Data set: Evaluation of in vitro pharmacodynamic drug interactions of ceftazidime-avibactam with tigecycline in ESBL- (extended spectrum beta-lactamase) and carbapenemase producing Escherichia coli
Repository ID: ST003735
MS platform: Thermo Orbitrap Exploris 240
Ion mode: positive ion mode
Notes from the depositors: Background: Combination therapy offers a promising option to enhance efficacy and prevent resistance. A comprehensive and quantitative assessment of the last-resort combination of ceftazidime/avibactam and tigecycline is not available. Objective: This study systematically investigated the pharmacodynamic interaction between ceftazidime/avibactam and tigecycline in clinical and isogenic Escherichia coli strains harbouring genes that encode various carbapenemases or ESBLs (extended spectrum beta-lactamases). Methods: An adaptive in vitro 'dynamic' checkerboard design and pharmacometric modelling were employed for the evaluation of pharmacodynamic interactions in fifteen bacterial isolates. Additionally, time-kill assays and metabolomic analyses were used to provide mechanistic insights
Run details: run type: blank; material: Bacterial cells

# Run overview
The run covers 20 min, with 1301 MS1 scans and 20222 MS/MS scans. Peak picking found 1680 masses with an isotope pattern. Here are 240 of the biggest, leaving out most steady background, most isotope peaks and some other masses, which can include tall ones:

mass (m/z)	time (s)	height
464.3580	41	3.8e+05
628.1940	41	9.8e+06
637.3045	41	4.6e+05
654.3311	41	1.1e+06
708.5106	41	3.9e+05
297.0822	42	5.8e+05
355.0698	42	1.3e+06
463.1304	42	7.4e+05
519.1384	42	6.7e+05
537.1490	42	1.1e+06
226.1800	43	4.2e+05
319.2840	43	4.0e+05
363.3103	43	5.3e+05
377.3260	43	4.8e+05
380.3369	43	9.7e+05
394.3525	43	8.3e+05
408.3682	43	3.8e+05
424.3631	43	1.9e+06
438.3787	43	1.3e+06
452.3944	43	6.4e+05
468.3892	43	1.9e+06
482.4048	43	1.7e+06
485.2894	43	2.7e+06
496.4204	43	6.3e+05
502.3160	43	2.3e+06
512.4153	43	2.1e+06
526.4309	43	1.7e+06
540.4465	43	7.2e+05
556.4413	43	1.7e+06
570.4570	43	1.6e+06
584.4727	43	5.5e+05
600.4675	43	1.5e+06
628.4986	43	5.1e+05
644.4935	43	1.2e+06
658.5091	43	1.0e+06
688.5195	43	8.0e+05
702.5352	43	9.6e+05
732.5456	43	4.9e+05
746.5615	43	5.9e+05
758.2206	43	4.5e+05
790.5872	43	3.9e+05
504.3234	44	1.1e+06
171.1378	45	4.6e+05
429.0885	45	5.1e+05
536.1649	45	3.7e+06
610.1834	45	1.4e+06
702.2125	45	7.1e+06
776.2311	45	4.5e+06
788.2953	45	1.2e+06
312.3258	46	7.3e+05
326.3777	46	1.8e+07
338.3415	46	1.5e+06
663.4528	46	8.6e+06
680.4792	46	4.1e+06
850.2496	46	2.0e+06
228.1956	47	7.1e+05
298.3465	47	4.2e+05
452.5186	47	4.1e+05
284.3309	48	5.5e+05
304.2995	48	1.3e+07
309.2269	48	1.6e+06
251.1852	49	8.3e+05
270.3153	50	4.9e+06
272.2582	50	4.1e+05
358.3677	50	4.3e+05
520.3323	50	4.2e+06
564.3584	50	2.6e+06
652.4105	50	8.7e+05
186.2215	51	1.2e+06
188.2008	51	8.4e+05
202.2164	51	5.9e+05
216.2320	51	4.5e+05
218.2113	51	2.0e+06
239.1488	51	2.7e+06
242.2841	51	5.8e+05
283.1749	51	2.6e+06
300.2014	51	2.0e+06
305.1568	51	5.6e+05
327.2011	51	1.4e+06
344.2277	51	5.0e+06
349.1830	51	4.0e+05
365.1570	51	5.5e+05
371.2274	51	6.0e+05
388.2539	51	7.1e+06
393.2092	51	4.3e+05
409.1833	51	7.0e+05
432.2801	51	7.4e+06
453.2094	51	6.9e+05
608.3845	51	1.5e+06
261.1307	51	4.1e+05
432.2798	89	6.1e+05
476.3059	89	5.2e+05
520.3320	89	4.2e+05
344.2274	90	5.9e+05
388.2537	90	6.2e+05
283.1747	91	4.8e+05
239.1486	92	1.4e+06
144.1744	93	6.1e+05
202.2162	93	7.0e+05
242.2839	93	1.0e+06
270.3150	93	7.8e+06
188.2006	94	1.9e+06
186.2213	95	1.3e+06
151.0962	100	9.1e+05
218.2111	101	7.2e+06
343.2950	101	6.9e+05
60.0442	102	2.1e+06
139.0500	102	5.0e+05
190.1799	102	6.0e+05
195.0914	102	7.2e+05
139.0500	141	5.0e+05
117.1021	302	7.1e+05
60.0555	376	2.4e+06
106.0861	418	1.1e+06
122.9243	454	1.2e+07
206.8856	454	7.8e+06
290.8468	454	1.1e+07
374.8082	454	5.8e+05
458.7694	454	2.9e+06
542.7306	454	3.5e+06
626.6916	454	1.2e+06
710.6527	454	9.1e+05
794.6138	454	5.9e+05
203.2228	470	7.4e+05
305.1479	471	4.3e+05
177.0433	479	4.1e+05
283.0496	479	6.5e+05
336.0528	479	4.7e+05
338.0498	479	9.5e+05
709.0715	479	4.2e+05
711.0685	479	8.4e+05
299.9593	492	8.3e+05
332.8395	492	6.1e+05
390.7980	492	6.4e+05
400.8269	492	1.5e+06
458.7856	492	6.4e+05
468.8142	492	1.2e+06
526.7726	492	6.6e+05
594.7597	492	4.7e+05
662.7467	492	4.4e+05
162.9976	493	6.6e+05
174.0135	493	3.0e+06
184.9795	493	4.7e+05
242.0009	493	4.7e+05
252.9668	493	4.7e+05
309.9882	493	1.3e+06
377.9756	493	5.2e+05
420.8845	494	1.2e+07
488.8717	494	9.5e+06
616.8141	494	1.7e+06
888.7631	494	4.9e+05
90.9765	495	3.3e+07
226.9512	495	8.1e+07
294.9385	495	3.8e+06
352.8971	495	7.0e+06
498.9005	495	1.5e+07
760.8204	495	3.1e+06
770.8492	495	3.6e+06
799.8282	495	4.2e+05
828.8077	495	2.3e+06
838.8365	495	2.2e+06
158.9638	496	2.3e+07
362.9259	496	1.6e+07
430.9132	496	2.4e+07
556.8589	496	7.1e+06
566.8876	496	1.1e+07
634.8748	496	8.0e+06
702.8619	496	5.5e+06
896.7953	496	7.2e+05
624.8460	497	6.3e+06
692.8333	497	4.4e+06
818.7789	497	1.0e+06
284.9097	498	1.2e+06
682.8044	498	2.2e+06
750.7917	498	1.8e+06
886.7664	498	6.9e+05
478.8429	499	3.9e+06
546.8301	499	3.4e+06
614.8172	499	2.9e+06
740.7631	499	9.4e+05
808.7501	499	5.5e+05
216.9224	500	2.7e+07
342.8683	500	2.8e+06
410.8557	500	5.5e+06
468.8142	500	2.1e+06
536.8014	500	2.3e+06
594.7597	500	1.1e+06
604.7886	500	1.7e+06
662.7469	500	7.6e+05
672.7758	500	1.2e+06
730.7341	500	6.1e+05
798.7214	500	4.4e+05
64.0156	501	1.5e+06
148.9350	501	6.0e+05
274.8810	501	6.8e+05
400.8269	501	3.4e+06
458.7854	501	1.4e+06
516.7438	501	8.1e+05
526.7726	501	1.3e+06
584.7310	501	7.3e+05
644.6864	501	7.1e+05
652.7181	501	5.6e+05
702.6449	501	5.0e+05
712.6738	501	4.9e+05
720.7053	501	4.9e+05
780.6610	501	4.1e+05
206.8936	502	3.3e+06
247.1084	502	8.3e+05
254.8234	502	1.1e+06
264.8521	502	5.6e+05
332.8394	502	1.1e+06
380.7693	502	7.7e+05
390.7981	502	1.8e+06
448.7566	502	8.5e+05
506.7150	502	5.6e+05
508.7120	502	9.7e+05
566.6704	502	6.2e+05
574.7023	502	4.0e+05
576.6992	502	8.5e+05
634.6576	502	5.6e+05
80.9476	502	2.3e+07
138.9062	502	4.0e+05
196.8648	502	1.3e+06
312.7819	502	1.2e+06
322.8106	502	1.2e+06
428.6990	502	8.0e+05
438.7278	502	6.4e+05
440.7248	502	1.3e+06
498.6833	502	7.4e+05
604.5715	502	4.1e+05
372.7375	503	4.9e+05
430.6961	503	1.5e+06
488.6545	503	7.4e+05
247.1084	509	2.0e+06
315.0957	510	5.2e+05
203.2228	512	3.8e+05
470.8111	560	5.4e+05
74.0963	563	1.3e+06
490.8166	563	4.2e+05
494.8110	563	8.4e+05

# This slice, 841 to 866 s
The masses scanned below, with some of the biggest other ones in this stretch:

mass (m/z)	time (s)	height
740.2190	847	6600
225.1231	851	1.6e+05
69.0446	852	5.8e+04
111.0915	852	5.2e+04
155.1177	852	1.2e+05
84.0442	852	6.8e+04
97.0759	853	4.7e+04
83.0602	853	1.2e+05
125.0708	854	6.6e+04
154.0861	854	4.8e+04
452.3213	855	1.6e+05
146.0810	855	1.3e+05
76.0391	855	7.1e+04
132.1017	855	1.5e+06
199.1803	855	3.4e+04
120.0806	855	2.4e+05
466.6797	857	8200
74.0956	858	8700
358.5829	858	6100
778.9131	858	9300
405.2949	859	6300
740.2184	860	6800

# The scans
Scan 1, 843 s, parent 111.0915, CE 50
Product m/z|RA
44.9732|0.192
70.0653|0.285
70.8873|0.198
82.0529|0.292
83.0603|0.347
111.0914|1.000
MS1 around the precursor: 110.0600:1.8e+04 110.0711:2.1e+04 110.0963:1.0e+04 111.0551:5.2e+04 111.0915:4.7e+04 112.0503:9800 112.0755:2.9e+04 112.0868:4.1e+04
Ion formula C6H11N2+; adduct and structure open.
Peak assignments: 70.0653 C4H8N+ (C2H3N lost) | 83.0603 C4H7N2+ (C2H4 lost) | 111.0914 C6H11N2+ precursor

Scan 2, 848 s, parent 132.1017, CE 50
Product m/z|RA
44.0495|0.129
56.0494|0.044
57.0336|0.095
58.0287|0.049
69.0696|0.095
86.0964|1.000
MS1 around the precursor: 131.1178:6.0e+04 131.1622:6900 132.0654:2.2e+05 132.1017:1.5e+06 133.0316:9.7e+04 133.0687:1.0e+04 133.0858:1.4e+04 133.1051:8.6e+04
Likely Leucine, CC(C)CC(N)C(=O)O or a close isomer (C6H13NO2, [M+H]+). Likely class: Carboxylic acids and derivatives.
Peak assignments: 44.0495 C2H6N+ (C4H8O2 lost) | 56.0494 C3H6N+ (C3H8O2 lost) | 57.0336 C3H5O+ (C3H9NO lost) | 58.0287 C2H4NO+ (C4H10O lost) | 69.0696 C5H9+ (CH5NO2 lost) | 86.0964 C5H12N+ (CH2O2 lost)

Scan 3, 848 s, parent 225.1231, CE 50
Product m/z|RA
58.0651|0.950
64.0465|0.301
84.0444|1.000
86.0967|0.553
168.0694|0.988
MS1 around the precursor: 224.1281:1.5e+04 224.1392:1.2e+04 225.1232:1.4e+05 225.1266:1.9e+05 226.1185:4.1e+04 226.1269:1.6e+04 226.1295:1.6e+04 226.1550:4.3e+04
Ion formula C11H17N2O3+; adduct and structure open. A better scan would help confirm this. The spectrum may be mixed.
Peak assignments: 58.0651 C3H8N+ (C8H9NO3 lost) | 84.0444 C4H6NO+ (C7H11NO2 lost) | 86.0967 C5H12N+ (C6H5NO3 lost)

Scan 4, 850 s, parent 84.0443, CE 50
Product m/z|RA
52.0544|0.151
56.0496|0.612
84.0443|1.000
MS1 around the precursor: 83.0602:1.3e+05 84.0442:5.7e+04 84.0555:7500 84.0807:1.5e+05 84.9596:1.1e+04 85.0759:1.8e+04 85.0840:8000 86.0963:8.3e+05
Likely formula C4H5NO ([M+H]+, ion C4H6NO+). The spectrum may be mixed.
Peak assignments: 56.0496 C3H6N+ (CO lost) | 84.0443 C4H6NO+ precursor

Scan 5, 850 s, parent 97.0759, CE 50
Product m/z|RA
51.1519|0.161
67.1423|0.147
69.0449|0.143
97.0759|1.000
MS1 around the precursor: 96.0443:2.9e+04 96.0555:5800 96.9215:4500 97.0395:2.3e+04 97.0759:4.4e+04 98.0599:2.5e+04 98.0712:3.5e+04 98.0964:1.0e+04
Ion formula C5H9N2+; adduct and structure open. Another ion of the same compound would help confirm this.

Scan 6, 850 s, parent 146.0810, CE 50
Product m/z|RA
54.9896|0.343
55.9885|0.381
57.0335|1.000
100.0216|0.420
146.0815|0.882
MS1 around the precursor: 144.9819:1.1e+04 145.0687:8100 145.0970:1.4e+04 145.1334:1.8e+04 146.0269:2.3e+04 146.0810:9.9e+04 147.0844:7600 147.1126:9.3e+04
Best ion formula, uncertain: C6H12NO3+.
Peak assignments: 57.0335 C3H5O+ (C3H7NO2 lost) | 146.0815 C6H12NO3+ precursor

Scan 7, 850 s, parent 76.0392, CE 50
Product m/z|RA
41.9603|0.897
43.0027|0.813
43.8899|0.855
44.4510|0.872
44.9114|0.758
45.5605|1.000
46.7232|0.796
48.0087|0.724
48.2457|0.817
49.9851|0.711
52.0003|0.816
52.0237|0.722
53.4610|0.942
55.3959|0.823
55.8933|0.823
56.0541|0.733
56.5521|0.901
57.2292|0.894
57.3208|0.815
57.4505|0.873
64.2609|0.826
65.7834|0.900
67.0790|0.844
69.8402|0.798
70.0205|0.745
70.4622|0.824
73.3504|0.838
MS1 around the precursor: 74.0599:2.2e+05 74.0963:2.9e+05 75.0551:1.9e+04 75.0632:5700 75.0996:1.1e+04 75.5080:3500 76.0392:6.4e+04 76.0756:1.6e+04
Best ion formula, uncertain: C2H6NO2+. Some main peaks are unassigned, so the spectrum may be mixed.

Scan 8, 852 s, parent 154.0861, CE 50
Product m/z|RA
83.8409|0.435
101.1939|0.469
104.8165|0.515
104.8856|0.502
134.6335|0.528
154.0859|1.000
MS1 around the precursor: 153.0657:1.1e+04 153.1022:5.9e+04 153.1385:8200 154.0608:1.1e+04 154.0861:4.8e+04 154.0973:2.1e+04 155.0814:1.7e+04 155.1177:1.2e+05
Ion formula C8H12NO2+; adduct and structure open. A better scan would help confirm this. Some main peaks are unassigned, so the spectrum may be mixed.

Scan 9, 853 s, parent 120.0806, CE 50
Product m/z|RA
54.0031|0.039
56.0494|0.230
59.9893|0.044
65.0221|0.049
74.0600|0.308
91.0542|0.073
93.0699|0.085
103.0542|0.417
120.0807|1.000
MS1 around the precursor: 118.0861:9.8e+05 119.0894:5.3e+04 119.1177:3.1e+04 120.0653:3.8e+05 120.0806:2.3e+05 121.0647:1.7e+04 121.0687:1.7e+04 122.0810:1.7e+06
Ion formula C8H10N+; adduct and structure open. May be an in-source fragment.
Peak assignments: 56.0494 C3H6N+ (C5H4 lost) | 91.0542 C7H7+ (CH3N lost) | 93.0699 C7H9+ (HCN lost) | 103.0542 C8H7+ (NH3 lost) | 120.0807 C8H10N+ precursor

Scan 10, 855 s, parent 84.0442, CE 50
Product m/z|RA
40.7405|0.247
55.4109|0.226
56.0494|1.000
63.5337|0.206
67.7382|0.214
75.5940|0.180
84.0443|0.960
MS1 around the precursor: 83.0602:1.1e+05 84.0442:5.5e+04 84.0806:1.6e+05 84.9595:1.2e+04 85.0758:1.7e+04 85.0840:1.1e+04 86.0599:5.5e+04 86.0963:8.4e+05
Ion formula C4H6NO+; adduct and structure open. A better scan would help confirm this. The spectrum may be mixed.

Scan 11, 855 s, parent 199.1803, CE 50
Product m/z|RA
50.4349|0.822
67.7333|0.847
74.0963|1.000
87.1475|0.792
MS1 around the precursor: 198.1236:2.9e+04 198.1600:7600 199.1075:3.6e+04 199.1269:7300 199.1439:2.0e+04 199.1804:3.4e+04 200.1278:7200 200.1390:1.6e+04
Best ion formula, uncertain: C11H23N2O+. May be an in-source fragment. Some main peaks are unassigned, so the spectrum may be mixed. The spectrum may be mixed.

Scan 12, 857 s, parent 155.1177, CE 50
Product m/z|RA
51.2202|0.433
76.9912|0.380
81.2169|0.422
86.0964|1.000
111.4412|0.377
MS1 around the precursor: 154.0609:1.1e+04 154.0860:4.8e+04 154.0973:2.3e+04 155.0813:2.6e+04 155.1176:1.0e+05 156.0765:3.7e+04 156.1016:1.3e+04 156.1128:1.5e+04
Ion formula C8H15N2O+; adduct and structure open. A better scan would help confirm this. Some main peaks are unassigned, so the spectrum may be mixed.

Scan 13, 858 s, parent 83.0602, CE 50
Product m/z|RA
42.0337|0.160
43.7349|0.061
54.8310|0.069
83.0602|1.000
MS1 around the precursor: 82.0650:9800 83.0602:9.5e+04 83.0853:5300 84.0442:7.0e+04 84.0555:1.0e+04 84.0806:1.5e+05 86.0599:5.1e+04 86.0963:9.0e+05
Ion formula C4H7N2+; adduct and structure open. A better scan would help confirm this.
Peak assignments: 42.0337 C2H4N+ (C2H3N lost) | 83.0602 C4H7N2+ precursor

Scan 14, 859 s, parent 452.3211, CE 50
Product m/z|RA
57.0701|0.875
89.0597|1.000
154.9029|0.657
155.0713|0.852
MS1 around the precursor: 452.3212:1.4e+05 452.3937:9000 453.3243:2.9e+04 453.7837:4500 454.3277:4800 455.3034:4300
Tentatively Bis[2-(2-butoxyethoxy)ethyl] hexandioate, CCCCOCCOCCOC(=O)CCCCC(=O)OCCOCCOCCCC or a related isomer (C22H42O8, [M+NH4]+).
Candidates for C22H42O8 [M+NH4]+, with the chance of each: Bis[2-(2-butoxyethoxy)ethyl] hexandioate, CCCCOCCOCCOC(=O)CCCCC(=O)OCCOCCOCCCC 0.28 | CCCCCCCCCCCC(=O)OCC(O)C1OCC(OCCO)C1OCCO 0.05 | something else 0.67
Peak assignments: 57.0701 C4H9+ | 89.0597 C4H9O2+ | 155.0713 C8H11O3+

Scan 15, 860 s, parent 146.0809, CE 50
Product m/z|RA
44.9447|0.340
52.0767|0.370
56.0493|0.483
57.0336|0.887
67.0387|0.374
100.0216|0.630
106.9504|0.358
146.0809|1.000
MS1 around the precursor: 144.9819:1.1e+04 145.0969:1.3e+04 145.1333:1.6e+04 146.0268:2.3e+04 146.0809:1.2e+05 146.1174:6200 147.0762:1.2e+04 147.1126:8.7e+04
Best ion formula, uncertain: C6H12NO3+.

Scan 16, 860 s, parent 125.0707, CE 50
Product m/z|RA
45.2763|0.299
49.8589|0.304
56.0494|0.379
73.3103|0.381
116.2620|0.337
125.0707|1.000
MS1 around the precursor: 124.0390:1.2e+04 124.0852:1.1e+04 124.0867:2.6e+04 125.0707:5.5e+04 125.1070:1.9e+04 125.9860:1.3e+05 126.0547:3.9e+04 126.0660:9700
Best ion formula, uncertain: C6H9N2O+. A better scan would help confirm this.

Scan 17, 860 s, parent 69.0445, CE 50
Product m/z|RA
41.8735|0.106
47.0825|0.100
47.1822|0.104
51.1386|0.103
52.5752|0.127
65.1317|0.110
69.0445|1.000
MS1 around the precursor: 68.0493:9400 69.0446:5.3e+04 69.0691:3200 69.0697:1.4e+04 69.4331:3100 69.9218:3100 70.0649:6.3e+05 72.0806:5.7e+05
Best ion formula, uncertain: C3H5N2+. May be an in-source fragment.

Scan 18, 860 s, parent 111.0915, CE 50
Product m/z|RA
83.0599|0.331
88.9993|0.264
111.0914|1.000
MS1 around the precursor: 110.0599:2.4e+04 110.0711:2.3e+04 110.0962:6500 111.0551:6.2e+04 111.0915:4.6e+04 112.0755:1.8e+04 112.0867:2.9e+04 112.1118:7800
Ion formula C6H11N2+; adduct and structure open. A better scan would help confirm this. The spectrum may be mixed.
Peak assignments: 83.0599 C4H7N2+ (C2H4 lost) | 111.0914 C6H11N2+ precursor

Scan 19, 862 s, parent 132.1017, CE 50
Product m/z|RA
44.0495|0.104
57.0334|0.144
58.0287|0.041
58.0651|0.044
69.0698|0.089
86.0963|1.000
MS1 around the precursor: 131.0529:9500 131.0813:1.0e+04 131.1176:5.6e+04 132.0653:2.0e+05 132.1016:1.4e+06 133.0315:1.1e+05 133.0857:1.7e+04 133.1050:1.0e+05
Likely Leucine, CC(C)CC(N)C(=O)O or a close isomer (C6H13NO2, [M+H]+). Likely class: Carboxylic acids and derivatives.
Peak assignments: 44.0495 C2H6N+ (C4H8O2 lost) | 57.0334 C3H5O+ (C3H9NO lost) | 58.0287 C2H4NO+ (C4H10O lost) | 58.0651 C3H8N+ (C3H6O2 lost) | 69.0698 C5H9+ (CH5NO2 lost) | 86.0963 C5H12N+ (CH2O2 lost)

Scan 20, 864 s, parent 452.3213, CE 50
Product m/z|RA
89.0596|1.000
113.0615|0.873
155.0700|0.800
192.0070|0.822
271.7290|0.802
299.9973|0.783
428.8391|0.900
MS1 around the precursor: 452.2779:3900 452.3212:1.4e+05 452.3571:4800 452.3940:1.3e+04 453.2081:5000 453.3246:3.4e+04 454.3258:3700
Tentatively Bis[2-(2-butoxyethoxy)ethyl] hexandioate, CCCCOCCOCCOC(=O)CCCCC(=O)OCCOCCOCCCC or a related isomer (C22H42O8, [M+NH4]+). Some main peaks are unassigned, so the spectrum may be mixed.

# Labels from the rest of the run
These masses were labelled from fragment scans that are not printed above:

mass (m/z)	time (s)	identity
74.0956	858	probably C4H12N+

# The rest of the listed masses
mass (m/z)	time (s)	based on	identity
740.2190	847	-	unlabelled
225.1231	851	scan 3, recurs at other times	probably C11H17N2O3+ (the spectrum may be mixed) (perhaps background, or a peak's tail)
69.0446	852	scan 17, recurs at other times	tentatively C3H5N2+ (perhaps background, or a peak's tail)
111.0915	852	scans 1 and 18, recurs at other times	C6H11N2+ (perhaps background, or a peak's tail)
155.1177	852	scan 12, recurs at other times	probably C8H15N2O+ (the spectrum may be mixed) (perhaps background, or a peak's tail)
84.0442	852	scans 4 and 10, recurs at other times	probably C4H5NO [M+H]+ (the spectrum may be mixed) (perhaps background, or a peak's tail)
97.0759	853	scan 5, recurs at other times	probably C5H9N2+ (perhaps background, or a peak's tail)
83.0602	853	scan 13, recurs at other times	probably C4H7N2+ (perhaps background, or a peak's tail)
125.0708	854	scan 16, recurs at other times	tentatively C6H9N2O+ (perhaps background, or a peak's tail)
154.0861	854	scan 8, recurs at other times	probably C8H12NO2+ (the spectrum may be mixed) (perhaps background, or a peak's tail)
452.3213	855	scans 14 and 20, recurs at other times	tentatively Bis[2-(2-butoxyethoxy)ethyl] hexandioate or an isomer, C22H42O8 [M+NH4]+, usually a lab contaminant (perhaps background, or a peak's tail)
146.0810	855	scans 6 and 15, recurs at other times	tentatively C6H12NO3+ (perhaps background, or a peak's tail)
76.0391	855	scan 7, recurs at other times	tentatively C2H6NO2+ (the spectrum may be mixed) (perhaps background, or a peak's tail)
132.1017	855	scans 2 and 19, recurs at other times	likely Leucine or an isomer, C6H13NO2 [M+H]+ (perhaps background, or a peak's tail)
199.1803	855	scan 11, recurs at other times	tentatively C11H23N2O+ (the spectrum may be mixed) (perhaps background, or a peak's tail)
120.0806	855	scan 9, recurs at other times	C8H10N+ (perhaps background, or a peak's tail)
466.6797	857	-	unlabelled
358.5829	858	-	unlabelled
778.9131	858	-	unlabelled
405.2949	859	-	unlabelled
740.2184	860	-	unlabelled